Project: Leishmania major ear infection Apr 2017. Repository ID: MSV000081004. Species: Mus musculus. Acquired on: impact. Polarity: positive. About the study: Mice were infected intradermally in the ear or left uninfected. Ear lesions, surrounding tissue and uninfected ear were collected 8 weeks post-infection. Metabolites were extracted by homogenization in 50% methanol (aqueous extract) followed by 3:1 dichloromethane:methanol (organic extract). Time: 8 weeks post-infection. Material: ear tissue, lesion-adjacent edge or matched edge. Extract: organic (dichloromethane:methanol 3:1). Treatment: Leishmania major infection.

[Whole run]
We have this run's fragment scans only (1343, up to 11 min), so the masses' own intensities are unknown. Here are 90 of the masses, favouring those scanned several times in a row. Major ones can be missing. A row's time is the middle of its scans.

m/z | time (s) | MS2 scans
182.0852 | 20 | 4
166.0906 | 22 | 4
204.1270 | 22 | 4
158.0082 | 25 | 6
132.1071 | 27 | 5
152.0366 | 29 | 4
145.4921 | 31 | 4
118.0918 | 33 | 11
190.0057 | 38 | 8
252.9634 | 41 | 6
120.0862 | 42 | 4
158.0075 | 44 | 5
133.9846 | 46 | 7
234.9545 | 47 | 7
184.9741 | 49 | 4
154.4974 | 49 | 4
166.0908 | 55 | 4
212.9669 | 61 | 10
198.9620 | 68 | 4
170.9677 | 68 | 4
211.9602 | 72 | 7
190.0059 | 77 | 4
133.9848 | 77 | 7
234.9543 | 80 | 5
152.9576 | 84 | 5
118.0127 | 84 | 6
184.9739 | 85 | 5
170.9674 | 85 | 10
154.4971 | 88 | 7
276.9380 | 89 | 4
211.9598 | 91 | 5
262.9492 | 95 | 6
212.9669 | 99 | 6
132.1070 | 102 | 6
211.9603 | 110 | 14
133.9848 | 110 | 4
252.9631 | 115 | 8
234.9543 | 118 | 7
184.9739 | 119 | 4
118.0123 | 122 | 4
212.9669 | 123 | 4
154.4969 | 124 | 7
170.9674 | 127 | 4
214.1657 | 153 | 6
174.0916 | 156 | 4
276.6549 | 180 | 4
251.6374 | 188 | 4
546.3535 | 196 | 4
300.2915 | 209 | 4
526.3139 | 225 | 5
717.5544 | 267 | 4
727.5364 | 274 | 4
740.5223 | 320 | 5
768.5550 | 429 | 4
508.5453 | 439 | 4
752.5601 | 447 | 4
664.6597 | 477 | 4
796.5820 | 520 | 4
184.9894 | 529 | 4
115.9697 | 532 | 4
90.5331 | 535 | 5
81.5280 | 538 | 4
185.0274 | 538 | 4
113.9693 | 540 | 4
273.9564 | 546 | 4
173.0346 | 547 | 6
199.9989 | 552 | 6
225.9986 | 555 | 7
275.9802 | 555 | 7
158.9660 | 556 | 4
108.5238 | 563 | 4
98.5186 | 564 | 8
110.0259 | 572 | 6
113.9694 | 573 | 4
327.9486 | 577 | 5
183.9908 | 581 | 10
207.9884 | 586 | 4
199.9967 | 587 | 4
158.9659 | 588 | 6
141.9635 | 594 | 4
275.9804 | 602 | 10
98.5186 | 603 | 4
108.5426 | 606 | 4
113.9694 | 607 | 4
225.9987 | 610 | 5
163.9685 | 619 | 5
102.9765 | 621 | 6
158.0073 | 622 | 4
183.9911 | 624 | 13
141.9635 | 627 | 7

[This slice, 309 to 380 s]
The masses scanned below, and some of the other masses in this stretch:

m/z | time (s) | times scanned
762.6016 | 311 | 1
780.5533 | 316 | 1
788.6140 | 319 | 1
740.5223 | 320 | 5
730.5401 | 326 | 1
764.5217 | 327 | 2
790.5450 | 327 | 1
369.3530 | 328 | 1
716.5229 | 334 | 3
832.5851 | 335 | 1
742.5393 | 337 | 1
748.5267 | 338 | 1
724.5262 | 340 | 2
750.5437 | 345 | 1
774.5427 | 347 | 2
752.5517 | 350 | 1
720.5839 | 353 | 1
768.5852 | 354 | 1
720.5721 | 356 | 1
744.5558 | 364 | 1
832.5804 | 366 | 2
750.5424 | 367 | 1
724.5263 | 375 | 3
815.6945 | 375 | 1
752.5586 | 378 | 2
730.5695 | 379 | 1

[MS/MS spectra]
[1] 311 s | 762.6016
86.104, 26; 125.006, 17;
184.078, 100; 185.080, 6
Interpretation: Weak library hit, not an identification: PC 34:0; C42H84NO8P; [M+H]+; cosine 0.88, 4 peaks.

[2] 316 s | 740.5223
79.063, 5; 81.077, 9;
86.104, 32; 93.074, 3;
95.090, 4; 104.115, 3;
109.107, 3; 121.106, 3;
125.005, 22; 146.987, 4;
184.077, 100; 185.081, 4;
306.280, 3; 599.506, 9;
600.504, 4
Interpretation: Ion formula C41H75NO8P+; adduct and structure open. Likely class: Glycerophospholipids.
Annotated peaks: 184.077 = C12H10NO+ | 599.506 = C39H67O4+ (C2H8NO4P lost) | 600.504 = C38H66NO4+ (C3H9O4P lost)

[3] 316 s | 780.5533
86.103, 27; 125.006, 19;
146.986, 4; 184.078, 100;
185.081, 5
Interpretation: Ion formula C42H80NNaO8P+; adduct and structure open. Another ion of the same compound would help confirm this.
Annotated peaks: 146.986 = C4H4O4P+ | 184.078 = C12H10NO+

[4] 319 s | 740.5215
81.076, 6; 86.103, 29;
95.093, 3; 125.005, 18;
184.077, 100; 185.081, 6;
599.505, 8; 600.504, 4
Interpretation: Ion formula C41H75NO8P+; adduct and structure open. Likely class: Glycerophospholipids.
Annotated peaks: 184.077 = C12H10NO+ | 599.505 = C39H67O4+ (C2H8NO4P lost)

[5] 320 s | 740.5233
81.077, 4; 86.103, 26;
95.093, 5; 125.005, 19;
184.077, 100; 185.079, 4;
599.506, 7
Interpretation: Ion formula C41H75NO8P+; adduct and structure open. Likely class: Glycerophospholipids. A better scan would help confirm this.
Annotated peaks: 184.077 = C12H10NO+ | 599.506 = C39H67O4+ (C2H8NO4P lost)

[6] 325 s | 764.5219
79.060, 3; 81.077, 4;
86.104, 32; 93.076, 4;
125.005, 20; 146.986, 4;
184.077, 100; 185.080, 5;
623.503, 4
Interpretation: Ion C43H75NO8P+, likely [M+H]+ of C43H74NO8P; structure open. Likely class: Glycerophospholipids. A better scan would help confirm this.
Annotated peaks: 146.986 = C4H4O4P+ | 184.077 = C12H10NO+

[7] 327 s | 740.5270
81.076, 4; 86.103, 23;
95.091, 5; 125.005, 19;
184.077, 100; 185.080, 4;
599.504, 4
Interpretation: Ion C41H75NO8P+, likely [M+H]+ of C41H74NO8P; structure open. Likely class: Glycerophospholipids.
Annotated peaks: 184.077 = C12H10NO+ | 599.504 = C39H67O4+ (C2H8NO4P lost)

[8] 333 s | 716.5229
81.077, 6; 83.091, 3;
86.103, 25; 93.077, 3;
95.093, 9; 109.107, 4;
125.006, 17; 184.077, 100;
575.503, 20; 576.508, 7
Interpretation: Ion formula C39H75NO8P+; adduct and structure open. Likely class: Glycerophospholipids.
Annotated peaks: 184.077 = C12H10NO+ | 575.503 = C37H67O4+ (C2H8NO4P lost)

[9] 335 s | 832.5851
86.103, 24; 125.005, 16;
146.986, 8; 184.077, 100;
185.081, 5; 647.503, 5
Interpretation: Ion C48H83NO8P+, likely [M+H]+ of C48H82NO8P; structure open. Likely class: Glycerophospholipids.
Annotated peaks: 146.986 = C4H4O4P+ | 184.077 = C12H10NO+

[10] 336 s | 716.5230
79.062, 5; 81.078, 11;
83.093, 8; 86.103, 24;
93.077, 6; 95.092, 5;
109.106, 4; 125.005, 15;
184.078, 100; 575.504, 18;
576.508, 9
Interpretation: Ion formula C39H75NO8P+; adduct and structure open. Likely class: Glycerophospholipids. A better scan would help confirm this.
Annotated peaks: 184.078 = C12H10NO+ | 575.504 = C37H67O4+ (C2H8NO4P lost)

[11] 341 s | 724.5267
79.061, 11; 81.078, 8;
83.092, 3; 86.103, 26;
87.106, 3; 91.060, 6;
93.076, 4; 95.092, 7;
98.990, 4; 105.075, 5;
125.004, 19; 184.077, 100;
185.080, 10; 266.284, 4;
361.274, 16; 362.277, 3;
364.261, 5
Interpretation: Best ion formula, uncertain: C41H75NO7P+.
Annotated peaks: 184.077 = C12H10NO+ | 266.284 = C18H36N+ | 361.274 = C23H37O3+ | 364.261 = C18H39NO4P+

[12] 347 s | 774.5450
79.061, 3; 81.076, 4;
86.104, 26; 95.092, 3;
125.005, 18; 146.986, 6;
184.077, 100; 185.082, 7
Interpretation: Best ion formula, uncertain: C45H77NO7P+. Likely class: Glycerophospholipids. A better scan would help confirm this.
Annotated peaks: 146.986 = C4H4O4P+ | 184.077 = C12H10NO+

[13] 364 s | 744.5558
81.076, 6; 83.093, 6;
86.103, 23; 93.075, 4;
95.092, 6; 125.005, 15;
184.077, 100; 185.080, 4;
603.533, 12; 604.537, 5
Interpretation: Ion formula C41H79NO8P+; adduct and structure open. Likely class: Glycerophospholipids.
Annotated peaks: 184.077 = C12H10NO+

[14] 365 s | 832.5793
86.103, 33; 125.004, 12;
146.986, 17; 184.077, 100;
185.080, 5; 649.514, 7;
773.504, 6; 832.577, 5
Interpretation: Ion C48H83NO8P+, likely [M+H]+ of C48H82NO8P; structure open. Likely class: Glycerophospholipids.
Annotated peaks: 146.986 = C4H4O4P+ | 184.077 = C12H10NO+

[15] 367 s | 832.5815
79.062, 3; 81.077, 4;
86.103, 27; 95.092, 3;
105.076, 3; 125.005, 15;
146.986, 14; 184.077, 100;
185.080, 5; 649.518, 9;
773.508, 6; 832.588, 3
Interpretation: Ion C48H83NO8P+, likely [M+H]+ of C48H82NO8P; structure open. A better scan would help confirm this.
Annotated peaks: 184.077 = C12H10NO+ | 832.588 = C48H83NO8P+ precursor

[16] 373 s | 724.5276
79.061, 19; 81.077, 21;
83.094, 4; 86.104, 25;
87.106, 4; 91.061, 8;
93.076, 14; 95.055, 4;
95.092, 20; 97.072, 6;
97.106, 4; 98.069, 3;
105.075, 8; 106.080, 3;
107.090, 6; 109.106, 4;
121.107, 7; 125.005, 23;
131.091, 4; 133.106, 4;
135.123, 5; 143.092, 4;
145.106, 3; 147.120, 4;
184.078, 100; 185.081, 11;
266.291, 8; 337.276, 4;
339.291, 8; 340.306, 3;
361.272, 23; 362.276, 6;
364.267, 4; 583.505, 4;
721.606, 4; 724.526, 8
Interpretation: Best ion formula, uncertain: C41H75NO7P+.

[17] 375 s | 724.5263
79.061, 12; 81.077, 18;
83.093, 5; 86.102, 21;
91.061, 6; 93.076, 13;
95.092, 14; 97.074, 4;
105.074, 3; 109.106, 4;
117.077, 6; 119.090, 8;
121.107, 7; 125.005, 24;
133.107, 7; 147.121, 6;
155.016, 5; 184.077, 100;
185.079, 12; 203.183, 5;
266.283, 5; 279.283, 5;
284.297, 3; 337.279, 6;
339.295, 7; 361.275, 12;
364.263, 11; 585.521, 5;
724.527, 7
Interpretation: Best ion formula, uncertain: C41H75NO7P+.
Annotated peaks: 184.077 = C12H10NO+ | 361.275 = C23H37O3+ | 724.527 = C41H75NO7P+ precursor

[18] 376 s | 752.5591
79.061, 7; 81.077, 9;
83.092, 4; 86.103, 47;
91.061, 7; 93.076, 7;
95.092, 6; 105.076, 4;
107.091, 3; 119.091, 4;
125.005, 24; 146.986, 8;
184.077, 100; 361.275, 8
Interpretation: Ion C43H79NO7P+, likely [M+H]+ of C43H78NO7P; structure open. Likely class: Glycerophospholipids.
Annotated peaks: 146.986 = C4H4O4P+ | 184.077 = C12H10NO+ | 361.275 = C23H37O3+

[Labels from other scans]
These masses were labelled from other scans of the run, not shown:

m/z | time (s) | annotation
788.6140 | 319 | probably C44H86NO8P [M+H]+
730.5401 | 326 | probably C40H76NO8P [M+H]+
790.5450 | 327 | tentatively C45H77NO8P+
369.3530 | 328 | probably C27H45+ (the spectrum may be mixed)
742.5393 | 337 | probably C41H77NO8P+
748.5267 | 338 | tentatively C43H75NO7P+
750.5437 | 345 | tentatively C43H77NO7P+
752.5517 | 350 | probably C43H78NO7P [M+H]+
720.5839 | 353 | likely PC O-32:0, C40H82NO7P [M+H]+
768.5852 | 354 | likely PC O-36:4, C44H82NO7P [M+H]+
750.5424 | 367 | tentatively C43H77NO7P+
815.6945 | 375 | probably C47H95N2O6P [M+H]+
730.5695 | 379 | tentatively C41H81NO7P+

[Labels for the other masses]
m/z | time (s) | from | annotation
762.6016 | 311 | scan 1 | unlabelled
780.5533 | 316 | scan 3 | probably C42H80NNaO8P+
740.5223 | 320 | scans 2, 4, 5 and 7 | probably C41H74NO8P [M+H]+
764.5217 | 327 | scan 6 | probably C43H74NO8P [M+H]+
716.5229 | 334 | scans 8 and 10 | C39H75NO8P+
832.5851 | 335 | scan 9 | probably C48H82NO8P [M+H]+
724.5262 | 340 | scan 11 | tentatively C41H75NO7P+
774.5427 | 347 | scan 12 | tentatively C45H77NO7P+
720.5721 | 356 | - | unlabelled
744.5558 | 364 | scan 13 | C41H79NO8P+
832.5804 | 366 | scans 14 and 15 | probably C48H82NO8P [M+H]+
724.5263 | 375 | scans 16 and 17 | tentatively C41H75NO7P+
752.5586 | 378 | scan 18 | probably C43H78NO7P [M+H]+